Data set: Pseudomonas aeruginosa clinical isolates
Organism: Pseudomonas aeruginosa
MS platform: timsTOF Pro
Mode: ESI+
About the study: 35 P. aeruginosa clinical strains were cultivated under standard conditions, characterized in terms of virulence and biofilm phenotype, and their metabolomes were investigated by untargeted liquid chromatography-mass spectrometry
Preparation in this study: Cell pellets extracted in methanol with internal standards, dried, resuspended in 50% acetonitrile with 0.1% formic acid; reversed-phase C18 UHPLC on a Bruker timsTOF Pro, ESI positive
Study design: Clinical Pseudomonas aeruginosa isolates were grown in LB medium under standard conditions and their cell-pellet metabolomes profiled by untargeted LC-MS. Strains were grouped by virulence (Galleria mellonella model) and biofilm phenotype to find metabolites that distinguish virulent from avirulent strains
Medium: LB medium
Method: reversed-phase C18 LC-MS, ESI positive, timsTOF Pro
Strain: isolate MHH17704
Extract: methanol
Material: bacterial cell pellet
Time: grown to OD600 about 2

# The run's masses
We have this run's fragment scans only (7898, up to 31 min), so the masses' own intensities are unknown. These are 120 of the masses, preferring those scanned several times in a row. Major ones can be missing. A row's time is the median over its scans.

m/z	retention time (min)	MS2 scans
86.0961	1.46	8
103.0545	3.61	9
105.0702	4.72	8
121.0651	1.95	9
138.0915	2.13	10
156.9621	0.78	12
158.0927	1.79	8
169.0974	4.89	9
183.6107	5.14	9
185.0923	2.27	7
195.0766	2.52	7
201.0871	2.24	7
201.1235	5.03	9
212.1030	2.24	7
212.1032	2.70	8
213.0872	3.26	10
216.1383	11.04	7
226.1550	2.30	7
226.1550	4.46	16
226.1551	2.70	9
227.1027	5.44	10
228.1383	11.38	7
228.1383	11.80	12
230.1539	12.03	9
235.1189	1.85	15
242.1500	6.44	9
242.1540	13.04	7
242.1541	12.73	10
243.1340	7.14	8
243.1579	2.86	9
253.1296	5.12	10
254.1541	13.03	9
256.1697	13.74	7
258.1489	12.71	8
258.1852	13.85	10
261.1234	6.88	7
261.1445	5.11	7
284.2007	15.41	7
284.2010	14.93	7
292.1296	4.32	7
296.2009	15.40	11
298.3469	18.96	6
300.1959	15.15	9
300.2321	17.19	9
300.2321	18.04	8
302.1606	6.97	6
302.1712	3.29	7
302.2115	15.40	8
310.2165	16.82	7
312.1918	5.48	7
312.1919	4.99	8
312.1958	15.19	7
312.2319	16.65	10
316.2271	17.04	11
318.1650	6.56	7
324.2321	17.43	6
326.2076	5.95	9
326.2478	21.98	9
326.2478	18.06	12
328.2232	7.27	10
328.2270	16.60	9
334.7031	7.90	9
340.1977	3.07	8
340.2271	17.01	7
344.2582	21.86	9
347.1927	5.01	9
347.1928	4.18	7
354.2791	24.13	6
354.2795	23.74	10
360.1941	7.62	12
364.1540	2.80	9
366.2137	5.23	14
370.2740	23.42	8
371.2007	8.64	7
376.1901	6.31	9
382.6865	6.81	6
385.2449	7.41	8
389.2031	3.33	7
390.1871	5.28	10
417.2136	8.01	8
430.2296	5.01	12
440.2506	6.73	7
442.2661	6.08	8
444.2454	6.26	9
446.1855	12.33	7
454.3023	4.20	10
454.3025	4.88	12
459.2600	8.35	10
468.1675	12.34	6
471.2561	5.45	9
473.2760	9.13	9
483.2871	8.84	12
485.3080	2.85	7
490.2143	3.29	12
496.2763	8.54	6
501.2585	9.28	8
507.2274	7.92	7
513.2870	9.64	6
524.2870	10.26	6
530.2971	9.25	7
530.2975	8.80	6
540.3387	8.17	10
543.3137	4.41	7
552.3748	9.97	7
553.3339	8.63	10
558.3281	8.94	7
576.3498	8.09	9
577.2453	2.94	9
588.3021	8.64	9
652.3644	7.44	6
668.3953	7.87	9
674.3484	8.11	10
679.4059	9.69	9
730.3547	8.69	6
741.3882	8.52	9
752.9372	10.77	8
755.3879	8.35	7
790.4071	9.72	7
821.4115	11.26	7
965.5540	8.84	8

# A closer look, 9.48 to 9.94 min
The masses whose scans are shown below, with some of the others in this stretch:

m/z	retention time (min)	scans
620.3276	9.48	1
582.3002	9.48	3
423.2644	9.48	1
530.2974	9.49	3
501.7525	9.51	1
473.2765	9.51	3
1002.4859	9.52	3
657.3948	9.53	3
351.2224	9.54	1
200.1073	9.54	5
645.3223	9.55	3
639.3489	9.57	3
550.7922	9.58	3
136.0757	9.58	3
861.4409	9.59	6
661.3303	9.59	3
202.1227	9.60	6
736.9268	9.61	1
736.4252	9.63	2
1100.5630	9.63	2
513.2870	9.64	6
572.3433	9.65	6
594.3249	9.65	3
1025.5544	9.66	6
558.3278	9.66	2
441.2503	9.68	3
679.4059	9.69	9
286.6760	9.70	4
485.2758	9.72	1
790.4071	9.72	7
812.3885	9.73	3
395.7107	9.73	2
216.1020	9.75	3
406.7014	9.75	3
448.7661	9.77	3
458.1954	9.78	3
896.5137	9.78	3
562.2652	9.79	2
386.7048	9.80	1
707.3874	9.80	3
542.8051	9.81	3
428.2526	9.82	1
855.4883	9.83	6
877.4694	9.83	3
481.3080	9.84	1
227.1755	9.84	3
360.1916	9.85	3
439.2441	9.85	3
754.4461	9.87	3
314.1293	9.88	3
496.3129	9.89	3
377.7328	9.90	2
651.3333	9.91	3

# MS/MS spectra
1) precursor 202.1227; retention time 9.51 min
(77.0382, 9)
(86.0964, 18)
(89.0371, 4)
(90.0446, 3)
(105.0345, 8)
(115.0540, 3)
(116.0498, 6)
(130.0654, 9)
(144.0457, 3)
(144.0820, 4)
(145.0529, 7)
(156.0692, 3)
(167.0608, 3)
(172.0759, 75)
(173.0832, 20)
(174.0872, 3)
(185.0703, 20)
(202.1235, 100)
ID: Ion C13H16NO+, likely [M+H]+ of C13H15NO; structure open. Likely class: Quinolines and derivatives.
Fragment ions:
77.0382 = C6H5+
86.0964 = C5H12N+
105.0345 = C7H5O+ loss of C6H11N
115.0540 = C9H7+ loss of C4H9NO
116.0498 = C8H6N+ loss of C5H10O
130.0654 = C9H8N+ loss of C4H8O
144.0820 = C10H10N+ loss of C3H6O
172.0759 = C11H10NO+ loss of C2H6
173.0832 = C11H11NO+•
202.1235 = C13H16NO+ precursor
Candidates for C13H15NO [M+H]+, with the chance of each:
2-butan-2-yl-1H-quinolin-4-one, CCC(C)c1cc(=O)c2ccccc2[nH]1 0.31
none of these 0.69

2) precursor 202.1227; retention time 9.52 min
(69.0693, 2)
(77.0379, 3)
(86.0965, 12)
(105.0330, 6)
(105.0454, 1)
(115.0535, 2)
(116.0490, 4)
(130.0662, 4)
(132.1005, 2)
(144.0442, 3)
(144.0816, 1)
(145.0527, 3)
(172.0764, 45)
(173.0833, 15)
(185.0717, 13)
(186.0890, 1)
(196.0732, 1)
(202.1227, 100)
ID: Ion C13H16NO+, likely [M+H]+ of C13H15NO; structure open. Likely class: Quinolines and derivatives.
Fragment ions:
69.0693 = C5H9+
77.0379 = C6H5+
86.0965 = C5H12N+
105.0330 = C7H5O+ loss of C6H11N
115.0535 = C9H7+ loss of C4H9NO
116.0490 = C8H6N+ loss of C5H10O
130.0662 = C9H8N+ loss of C4H8O
144.0442 = C9H6NO+ loss of C4H10
172.0764 = C11H10NO+ loss of C2H6
173.0833 = C11H11NO+•
202.1227 = C13H16NO+ precursor
Candidates for C13H15NO [M+H]+, with the chance of each:
2-butan-2-yl-1H-quinolin-4-one, CCC(C)c1cc(=O)c2ccccc2[nH]1 0.31
none of these 0.69

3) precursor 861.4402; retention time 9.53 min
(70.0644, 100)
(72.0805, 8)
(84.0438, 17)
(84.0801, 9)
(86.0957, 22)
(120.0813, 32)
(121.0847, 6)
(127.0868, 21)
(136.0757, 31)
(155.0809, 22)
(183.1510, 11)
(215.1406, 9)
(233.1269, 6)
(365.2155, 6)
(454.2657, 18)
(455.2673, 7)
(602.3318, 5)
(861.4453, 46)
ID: Fragments with one fitting formula: 136.0757 C8H10NO+, 127.0868 C6H11N2O+, 120.0813 C8H10N+, 72.0805 C4H10N+. Often a marker: 136.0757 (tyrosine immonium), 120.0813 (phenylalanine immonium); isomers are possible. No confident formula. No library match.

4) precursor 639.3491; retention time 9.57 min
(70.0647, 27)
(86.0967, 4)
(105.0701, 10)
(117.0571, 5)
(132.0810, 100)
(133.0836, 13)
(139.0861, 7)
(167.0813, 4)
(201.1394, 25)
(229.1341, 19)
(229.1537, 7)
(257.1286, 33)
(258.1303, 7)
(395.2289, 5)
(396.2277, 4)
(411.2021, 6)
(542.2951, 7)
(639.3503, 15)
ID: Ion C33H47N6O7+, likely [M+H]+ of C33H46N6O7; structure open.
Fragment ions:
70.0647 = C4H8N+
86.0967 = C5H12N+
105.0701 = C8H9+
132.0810 = C9H10N+
139.0861 = C7H11N2O+
167.0813 = C8H11N2O2+
201.1394 = C13H17N2+
229.1341 = C14H17N2O+
257.1286 = C15H17N2O2+
395.2289 = C19H31N4O5+
411.2021 = C22H27N4O4+
639.3503 = C33H47N6O7+ precursor

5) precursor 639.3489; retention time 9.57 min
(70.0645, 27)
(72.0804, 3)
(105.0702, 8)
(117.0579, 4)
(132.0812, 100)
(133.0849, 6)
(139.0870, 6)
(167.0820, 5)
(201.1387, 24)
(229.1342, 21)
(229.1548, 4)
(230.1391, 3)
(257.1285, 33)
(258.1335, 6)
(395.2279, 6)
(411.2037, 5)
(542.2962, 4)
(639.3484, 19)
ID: Ion C33H47N6O7+, likely [M+H]+ of C33H46N6O7; structure open.
Fragment ions:
70.0645 = C4H8N+
105.0702 = C8H9+
132.0812 = C9H10N+
139.0870 = C7H11N2O+
167.0820 = C8H11N2O2+
201.1387 = C13H17N2+
229.1342 = C14H17N2O+
229.1548 = C11H21N2O3+
257.1285 = C15H17N2O2+
411.2037 = C22H27N4O4+
542.2962 = C28H40N5O6+ loss of C5H7NO
639.3484 = C33H47N6O7+ precursor

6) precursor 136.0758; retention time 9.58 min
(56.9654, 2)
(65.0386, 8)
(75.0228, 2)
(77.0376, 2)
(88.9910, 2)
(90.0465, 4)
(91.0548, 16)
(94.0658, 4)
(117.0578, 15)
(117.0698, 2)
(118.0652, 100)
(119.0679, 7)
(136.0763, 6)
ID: The ion is C8H10NO+. Likely class: Organooxygen compounds.
Fragment ions:
65.0386 = C5H5+ loss of C3H5NO
91.0548 = C7H7+ loss of CH3NO
117.0578 = C8H7N+•
118.0652 = C8H8N+ loss of H2O
136.0763 = C8H10NO+ precursor

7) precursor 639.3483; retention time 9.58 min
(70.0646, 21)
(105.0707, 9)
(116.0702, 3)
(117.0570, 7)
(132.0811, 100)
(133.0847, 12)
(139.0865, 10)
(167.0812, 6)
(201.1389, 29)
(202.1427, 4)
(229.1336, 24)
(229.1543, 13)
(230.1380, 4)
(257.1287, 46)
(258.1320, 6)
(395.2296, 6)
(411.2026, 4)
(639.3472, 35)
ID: Ion C33H47N6O7+, likely [M+H]+ of C33H46N6O7; structure open.
Fragment ions:
70.0646 = C4H8N+
105.0707 = C8H9+
132.0811 = C9H10N+
139.0865 = C7H11N2O+
167.0812 = C8H11N2O2+
201.1389 = C13H17N2+
229.1336 = C14H17N2O+
229.1543 = C11H21N2O3+
257.1287 = C15H17N2O2+
395.2296 = C19H31N4O5+
411.2026 = C22H27N4O4+
639.3472 = C33H47N6O7+ precursor

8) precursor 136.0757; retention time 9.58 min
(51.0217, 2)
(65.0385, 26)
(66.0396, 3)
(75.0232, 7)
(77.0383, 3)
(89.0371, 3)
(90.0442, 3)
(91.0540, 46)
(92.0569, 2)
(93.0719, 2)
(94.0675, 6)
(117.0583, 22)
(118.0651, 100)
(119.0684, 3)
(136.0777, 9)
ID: Putatively 2'-Aminoacetophenone (C8H9NO, [M+H]+): C(C)(=O)c1ccccc1N The isomer 2-Aminoacetophenone (NCC(=O)c1ccccc1) fits about as well. (Organic oxygen compounds / Organooxygen compounds).
Fragment ions:
65.0385 = C5H5+ loss of C3H5NO
77.0383 = C6H5+ loss of C2H5NO
91.0540 = C7H7+ loss of CH3NO
117.0583 = C8H7N+•
118.0651 = C8H8N+ loss of H2O

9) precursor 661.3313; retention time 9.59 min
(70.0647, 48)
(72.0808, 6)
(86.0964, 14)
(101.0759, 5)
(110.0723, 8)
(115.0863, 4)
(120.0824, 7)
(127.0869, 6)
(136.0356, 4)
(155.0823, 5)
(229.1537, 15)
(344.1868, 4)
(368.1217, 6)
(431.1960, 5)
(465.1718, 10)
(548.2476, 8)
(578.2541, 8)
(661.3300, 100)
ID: Elutes with scan 4, and together they fit one molecule, C33H46N6O7, as [M+H]+ there and [M+Na]+ here. That would make the ion C33H46N6NaO7+.
Fragment ions:
70.0647 = C4H8N+
72.0808 = C4H10N+
86.0964 = C5H12N+
110.0723 = C5H8N3+
115.0863 = C5H11N2O+
127.0869 = C6H11N2O+
155.0823 = C7H11N2O2+
548.2476 = C27H35N5NaO6+
661.3300 = C33H46N6NaO7+ precursor

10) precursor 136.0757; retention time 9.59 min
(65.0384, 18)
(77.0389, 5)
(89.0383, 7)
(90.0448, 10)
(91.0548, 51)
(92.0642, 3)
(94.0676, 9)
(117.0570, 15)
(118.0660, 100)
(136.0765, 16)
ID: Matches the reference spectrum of 2'-Aminoacetophenone. Formula C8H9NO, ion [M+H]+, structure CC(=O)c1ccccc1N. Alternative with the same formula: 2-Aminoacetophenone (NCC(=O)c1ccccc1). Class: Organic oxygen compounds > Organooxygen compounds.
Fragment ions:
65.0384 = C5H5+ loss of C3H5NO
77.0389 = C6H5+ loss of C2H5NO
89.0383 = C7H5+ loss of CH5NO
91.0548 = C7H7+ loss of CH3NO
117.0570 = C8H7N+•
118.0660 = C8H8N+ loss of H2O
136.0765 = C8H10NO+ precursor

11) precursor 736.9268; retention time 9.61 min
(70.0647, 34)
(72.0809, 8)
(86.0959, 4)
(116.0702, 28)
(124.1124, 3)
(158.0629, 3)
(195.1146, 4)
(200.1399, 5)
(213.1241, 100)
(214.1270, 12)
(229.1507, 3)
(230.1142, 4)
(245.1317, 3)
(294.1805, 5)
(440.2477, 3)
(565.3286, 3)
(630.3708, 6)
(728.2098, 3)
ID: Fragments with one fitting formula: 72.0809 C4H10N+, 70.0647 C4H8N+. Often a marker: 70.0647 (proline immonium); isomers are possible. No confident formula. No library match.

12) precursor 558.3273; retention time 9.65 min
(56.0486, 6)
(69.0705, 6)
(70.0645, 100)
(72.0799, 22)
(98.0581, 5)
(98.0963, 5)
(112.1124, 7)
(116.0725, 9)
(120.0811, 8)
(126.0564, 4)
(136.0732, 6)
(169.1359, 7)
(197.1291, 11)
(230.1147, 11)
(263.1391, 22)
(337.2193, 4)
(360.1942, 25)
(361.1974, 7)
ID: Tentative composition C29H44N5O6+. A better scan would help confirm this.
Fragment ions:
56.0486 = C3H6N+
69.0705 = C5H9+
70.0645 = C4H8N+
72.0799 = C4H10N+
98.0963 = C6H12N+
112.1124 = C7H14N+
120.0811 = C8H10N+
197.1291 = C10H17N2O2+
230.1147 = C9H16N3O4+
263.1391 = C14H19N2O3+
360.1942 = C21H28O5+•
Candidates for C29H43N5O6 [M+H]+, with the chance of each:
CC(C)C(N)C(=O)NC(C(=O)N1CCCC1C(=O)N1CCCC1C(=O)NC(Cc1ccccc1)C(=O)O)C(C)C 0.11
none of these 0.89

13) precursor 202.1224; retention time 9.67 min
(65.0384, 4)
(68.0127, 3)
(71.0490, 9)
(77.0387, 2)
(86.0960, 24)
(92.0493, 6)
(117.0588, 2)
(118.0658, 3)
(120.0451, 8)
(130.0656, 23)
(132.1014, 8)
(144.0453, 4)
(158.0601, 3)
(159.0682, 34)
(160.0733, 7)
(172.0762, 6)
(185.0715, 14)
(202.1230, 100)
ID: Ion C13H16NO+, likely [M+H]+ of C13H15NO; structure open. Likely class: Quinolines and derivatives.
Fragment ions:
65.0384 = C5H5+
68.0127 = C3H2NO+
71.0490 = C4H7O+
77.0387 = C6H5+
86.0960 = C5H12N+
92.0493 = C6H6N+
118.0658 = C8H8N+ loss of C5H8O
120.0451 = C7H6NO+ loss of C6H10
130.0656 = C9H8N+ loss of C4H8O
144.0453 = C9H6NO+ loss of C4H10
158.0601 = C10H8NO+ loss of C3H8
159.0682 = C10H9NO+•
172.0762 = C11H10NO+ loss of C2H6
202.1230 = C13H16NO+ precursor
Candidates for C13H15NO [M+H]+, with the chance of each:
2-butyl-1H-quinolin-4-one, CCCCc1cc(=O)c2ccccc2[nH]1 0.38
2-(2-methylpropyl)-1H-quinolin-4-one, CC(C)Cc1cc(=O)c2ccccc2[nH]1 0.16
none of these 0.46

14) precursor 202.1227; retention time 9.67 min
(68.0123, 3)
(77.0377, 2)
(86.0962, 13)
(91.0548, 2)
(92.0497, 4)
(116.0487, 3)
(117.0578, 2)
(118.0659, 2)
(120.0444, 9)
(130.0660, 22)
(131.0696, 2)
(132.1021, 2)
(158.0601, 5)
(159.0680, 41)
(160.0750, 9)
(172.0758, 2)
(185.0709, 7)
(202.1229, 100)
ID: Ion C13H16NO+, likely [M+H]+ of C13H15NO; structure open. Likely class: Quinolines and derivatives.
Fragment ions:
68.0123 = C3H2NO+
86.0962 = C5H12N+
92.0497 = C6H6N+
116.0487 = C8H6N+ loss of C5H10O
118.0659 = C8H8N+ loss of C5H8O
120.0444 = C7H6NO+ loss of C6H10
130.0660 = C9H8N+ loss of C4H8O
158.0601 = C10H8NO+ loss of C3H8
159.0680 = C10H9NO+•
160.0750 = C10H10NO+ loss of C3H6
172.0758 = C11H10NO+ loss of C2H6
202.1229 = C13H16NO+ precursor
Candidates for C13H15NO [M+H]+, with the chance of each:
2-butyl-1H-quinolin-4-one, CCCCc1cc(=O)c2ccccc2[nH]1 0.38
2-(2-methylpropyl)-1H-quinolin-4-one, CC(C)Cc1cc(=O)c2ccccc2[nH]1 0.16
none of these 0.46

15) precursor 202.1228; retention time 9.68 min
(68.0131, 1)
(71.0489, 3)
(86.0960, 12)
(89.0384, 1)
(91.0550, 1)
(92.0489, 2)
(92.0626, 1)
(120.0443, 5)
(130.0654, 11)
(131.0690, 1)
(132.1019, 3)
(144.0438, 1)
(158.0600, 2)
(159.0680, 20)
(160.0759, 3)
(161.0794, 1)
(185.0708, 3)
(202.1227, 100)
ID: Ion C13H16NO+, likely [M+H]+ of C13H15NO; structure open. Likely class: Quinolines and derivatives.
Fragment ions:
68.0131 = C3H2NO+
71.0489 = C4H7O+
86.0960 = C5H12N+
89.0384 = C7H5+
92.0489 = C6H6N+
120.0443 = C7H6NO+ loss of C6H10
130.0654 = C9H8N+ loss of C4H8O
144.0438 = C9H6NO+ loss of C4H10
158.0600 = C10H8NO+ loss of C3H8
159.0680 = C10H9NO+•
160.0759 = C10H10NO+ loss of C3H6
202.1227 = C13H16NO+ precursor
Candidates for C13H15NO [M+H]+, with the chance of each:
2-butyl-1H-quinolin-4-one, CCCCc1cc(=O)c2ccccc2[nH]1 0.38
2-(2-methylpropyl)-1H-quinolin-4-one, CC(C)Cc1cc(=O)c2ccccc2[nH]1 0.16
none of these 0.46

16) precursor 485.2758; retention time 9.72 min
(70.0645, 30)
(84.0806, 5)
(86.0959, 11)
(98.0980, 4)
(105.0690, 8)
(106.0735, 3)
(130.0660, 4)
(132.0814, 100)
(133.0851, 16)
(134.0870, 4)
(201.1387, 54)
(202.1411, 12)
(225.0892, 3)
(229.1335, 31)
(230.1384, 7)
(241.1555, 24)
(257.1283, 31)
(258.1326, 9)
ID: The ion is C26H37N4O5+. Likely class: Carboxylic acids and derivatives.
Fragment ions:
70.0645 = C4H8N+
84.0806 = C5H10N+
86.0959 = C5H12N+
130.0660 = C9H8N+
132.0814 = C9H10N+
201.1387 = C13H17N2+
229.1335 = C14H17N2O+
241.1555 = C12H21N2O3+
257.1283 = C15H17N2O2+

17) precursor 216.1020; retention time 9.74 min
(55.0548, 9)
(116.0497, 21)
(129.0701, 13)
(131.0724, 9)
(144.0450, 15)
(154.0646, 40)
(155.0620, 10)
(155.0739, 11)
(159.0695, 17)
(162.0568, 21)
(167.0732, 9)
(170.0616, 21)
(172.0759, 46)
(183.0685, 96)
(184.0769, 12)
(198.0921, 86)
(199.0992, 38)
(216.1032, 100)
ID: Ion C13H14NO2+, likely [M+H]+ of C13H13NO2; structure open.
Fragment ions:
55.0548 = C4H7+
116.0497 = C8H6N+
129.0701 = C10H9+ loss of C3H5NO2
144.0450 = C9H6NO+ loss of C4H8O
154.0646 = C11H8N+ loss of C2H6O2
155.0739 = C11H9N+•
172.0759 = C11H10NO+ loss of C2H4O
183.0685 = C12H9NO+•
184.0769 = C12H10NO+ loss of CH4O
198.0921 = C13H12NO+ loss of H2O
199.0992 = C13H13NO+•
216.1032 = C13H14NO2+ precursor

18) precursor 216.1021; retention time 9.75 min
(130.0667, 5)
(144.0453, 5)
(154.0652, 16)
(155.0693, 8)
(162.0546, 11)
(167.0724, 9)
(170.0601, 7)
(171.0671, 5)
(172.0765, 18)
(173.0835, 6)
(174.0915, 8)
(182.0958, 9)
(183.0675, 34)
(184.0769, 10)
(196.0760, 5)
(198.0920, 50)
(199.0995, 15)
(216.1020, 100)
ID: The ion is C13H14NO2+.
Fragment ions:
144.0453 = C9H6NO+ loss of C4H8O
154.0652 = C11H8N+ loss of C2H6O2
162.0546 = C9H8NO2+ loss of C4H6
167.0724 = C12H9N+•
170.0601 = C11H8NO+ loss of C2H6O
172.0765 = C11H10NO+ loss of C2H4O
173.0835 = C11H11NO+•
174.0915 = C11H12NO+ loss of C2H2O
183.0675 = C12H9NO+•
184.0769 = C12H10NO+ loss of CH4O
198.0920 = C13H12NO+ loss of H2O
199.0995 = C13H13NO+•
216.1020 = C13H14NO2+ precursor

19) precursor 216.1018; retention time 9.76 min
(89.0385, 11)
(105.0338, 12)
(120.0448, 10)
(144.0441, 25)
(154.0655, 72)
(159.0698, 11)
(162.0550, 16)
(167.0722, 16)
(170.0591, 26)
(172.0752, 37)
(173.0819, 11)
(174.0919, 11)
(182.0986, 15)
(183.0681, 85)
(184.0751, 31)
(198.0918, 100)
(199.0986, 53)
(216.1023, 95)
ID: Losses from the precursor: H2O to 198.0918, CH4O to 184.0751, C2H2O to 174.0919, C2H6O to 170.0591. Candidate ion formulas, none certain: C13H14NO2+ 0.95. If right, neutral C13H13NO2, [M+H]+. Assuming C13H14NO2+: assigned ions: 198.0918 C13H12NO+, 184.0751 C12H10NO+, 174.0919 C11H12NO+, 172.0752 C11H10NO+, 162.0550 C9H8NO2+, 154.0655 C11H8N+, 144.0441 C9H6NO+, 120.0448 C7H6NO+, 105.0338 C7H5O+, 89.0385 C7H5+. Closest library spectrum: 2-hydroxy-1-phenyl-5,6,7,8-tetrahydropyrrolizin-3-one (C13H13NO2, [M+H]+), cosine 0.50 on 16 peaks; too weak to name it.

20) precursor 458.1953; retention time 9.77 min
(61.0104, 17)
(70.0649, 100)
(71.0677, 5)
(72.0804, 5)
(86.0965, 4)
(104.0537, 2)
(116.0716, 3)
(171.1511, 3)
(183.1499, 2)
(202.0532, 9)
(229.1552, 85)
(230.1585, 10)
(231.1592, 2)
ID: The ion is C20H32N3O7S+. Likely class: Carboxylic acids and derivatives.
Fragment ions:
61.0104 = C2H5S+
70.0649 = C4H8N+
72.0804 = C4H10N+
202.0532 = C8H12NO3S+
229.1552 = C11H21N2O3+

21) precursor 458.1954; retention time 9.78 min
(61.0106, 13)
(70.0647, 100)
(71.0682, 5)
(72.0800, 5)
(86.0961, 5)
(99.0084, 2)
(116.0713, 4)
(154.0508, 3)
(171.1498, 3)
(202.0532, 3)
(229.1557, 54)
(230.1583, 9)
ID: The ion is C20H32N3O7S+. Likely class: Carboxylic acids and derivatives.
Fragment ions:
61.0106 = C2H5S+
70.0647 = C4H8N+
72.0800 = C4H10N+
86.0961 = C5H12N+
229.1557 = C11H21N2O3+

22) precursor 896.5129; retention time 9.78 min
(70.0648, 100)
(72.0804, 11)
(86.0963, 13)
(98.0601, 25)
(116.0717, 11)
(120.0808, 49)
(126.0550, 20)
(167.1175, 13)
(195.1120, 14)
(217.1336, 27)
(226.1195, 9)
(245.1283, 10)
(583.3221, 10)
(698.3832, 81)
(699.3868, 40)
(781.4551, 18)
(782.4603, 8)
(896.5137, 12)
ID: Fragments with one fitting formula: 126.0550 C6H8NO2+, 120.0808 C8H10N+, 98.0601 C5H8NO+, 86.0963 C5H12N+, 72.0804 C4H10N+, 70.0648 C4H8N+. Often a marker: 120.0808 (phenylalanine immonium), 70.0648 (proline immonium); isomers are possible. No confident formula. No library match.

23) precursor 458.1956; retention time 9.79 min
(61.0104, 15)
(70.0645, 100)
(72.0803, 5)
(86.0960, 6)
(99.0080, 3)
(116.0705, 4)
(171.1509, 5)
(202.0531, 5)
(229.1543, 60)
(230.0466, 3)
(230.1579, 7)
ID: The ion is C20H32N3O7S+. Likely class: Carboxylic acids and derivatives.
Fragment ions:
61.0104 = C2H5S+
70.0645 = C4H8N+
72.0803 = C4H10N+
86.0960 = C5H12N+
202.0531 = C8H12NO3S+
229.1543 = C11H21N2O3+

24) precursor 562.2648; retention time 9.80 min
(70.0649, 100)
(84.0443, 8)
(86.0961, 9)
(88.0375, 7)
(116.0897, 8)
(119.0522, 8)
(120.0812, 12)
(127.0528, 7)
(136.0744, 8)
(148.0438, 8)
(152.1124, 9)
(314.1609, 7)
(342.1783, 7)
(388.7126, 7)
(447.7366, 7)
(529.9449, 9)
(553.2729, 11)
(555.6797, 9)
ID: Fragments with one fitting formula: 120.0812 C8H10N+, 86.0961 C5H12N+, 84.0443 C4H6NO+, 70.0649 C4H8N+. Often a marker: 70.0649 (proline immonium); isomers are possible. No confident formula. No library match.

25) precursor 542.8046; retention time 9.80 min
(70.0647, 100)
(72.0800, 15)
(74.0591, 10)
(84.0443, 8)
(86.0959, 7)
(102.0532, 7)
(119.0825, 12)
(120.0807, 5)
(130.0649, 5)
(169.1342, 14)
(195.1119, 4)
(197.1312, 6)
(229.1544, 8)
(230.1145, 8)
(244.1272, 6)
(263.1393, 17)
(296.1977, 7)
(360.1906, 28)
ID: Fragments with one fitting formula: 169.1342 C9H17N2O+, 120.0807 C8H10N+, 84.0443 C4H6NO+, 70.0647 C4H8N+. Often a marker: 70.0647 (proline immonium); isomers are possible. No confident formula. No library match.

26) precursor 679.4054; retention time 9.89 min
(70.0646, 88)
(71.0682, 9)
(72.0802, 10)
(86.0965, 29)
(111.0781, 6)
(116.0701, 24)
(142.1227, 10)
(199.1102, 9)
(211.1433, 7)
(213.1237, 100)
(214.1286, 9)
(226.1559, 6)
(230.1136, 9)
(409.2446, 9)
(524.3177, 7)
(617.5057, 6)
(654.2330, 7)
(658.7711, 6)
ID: Fragments with one fitting formula: 142.1227 C8H16NO+, 86.0965 C5H12N+. Often a marker: 86.0965 (leucine or isoleucine immonium); isomers are possible. No confident formula. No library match.

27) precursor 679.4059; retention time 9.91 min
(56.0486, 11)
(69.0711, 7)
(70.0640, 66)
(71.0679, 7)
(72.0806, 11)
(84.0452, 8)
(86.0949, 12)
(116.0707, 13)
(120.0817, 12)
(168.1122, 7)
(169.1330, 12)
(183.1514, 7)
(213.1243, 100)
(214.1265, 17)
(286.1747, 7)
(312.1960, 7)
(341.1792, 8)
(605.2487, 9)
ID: Fragments with one fitting formula: 116.0707 C5H10NO2+, 72.0806 C4H10N+. No confident formula. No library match.

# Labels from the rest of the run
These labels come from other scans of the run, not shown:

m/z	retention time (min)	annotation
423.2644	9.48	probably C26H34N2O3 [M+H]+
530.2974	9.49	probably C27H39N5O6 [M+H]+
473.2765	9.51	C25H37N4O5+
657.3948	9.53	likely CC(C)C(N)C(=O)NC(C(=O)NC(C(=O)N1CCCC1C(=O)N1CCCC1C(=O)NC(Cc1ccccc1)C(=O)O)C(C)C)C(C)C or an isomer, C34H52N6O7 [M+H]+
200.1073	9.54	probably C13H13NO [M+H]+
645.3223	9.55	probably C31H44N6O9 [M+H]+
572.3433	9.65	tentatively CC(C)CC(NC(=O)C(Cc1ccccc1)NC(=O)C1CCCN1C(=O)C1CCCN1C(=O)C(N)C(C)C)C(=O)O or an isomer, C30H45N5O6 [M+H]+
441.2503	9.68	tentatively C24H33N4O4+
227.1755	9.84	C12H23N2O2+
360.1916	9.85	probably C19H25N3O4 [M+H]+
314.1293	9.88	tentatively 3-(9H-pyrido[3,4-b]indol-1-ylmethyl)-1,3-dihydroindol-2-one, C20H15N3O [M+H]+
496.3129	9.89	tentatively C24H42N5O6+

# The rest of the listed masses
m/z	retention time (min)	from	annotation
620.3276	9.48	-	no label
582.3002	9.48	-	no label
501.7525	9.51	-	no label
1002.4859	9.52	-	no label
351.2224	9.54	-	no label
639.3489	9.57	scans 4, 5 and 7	probably C33H46N6O7 [M+H]+
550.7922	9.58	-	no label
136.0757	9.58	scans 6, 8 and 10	putatively 2'-Aminoacetophenone or an isomer, C8H9NO [M+H]+
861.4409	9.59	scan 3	no label
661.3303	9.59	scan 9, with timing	probably [M+Na]+ of the molecule that gives 639.3489 (C33H46N6O7)
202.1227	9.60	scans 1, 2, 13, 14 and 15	probably C13H15NO [M+H]+
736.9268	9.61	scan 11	no label
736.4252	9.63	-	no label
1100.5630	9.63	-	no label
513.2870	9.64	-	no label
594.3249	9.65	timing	probably [M+Na]+ of the molecule that gives 572.3433 (C30H45N5O6)
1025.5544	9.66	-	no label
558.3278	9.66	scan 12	tentatively C29H44N5O6+
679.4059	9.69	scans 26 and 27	no label
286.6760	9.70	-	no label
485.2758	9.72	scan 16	C26H37N4O5+
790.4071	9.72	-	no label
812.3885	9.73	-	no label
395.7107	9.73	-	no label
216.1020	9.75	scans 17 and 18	probably C13H13NO2 [M+H]+
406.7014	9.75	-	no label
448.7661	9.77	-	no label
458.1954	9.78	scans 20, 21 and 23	C20H32N3O7S+
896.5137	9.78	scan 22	no label
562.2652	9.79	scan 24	no label
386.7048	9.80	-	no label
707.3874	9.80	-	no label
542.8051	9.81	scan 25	no label
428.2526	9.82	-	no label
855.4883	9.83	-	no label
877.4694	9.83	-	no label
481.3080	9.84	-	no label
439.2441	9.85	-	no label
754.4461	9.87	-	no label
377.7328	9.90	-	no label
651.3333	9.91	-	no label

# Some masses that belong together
- At 9.57 min, 2 masses probably come from one molecule, C33H46N6O7: 639.3489 [M+H]+ and 661.3303 [M+Na]+.
- At 9.65 min, 2 masses probably come from one molecule, tentatively CC(C)CC(NC(=O)C(Cc1ccccc1)NC(=O)C1CCCN1C(=O)C1CCCN1C(=O)C(N)C(C)C)C(=O)O or an isomer (C30H45N5O6): 572.3433 [M+H]+ and 594.3249 [M+Na]+.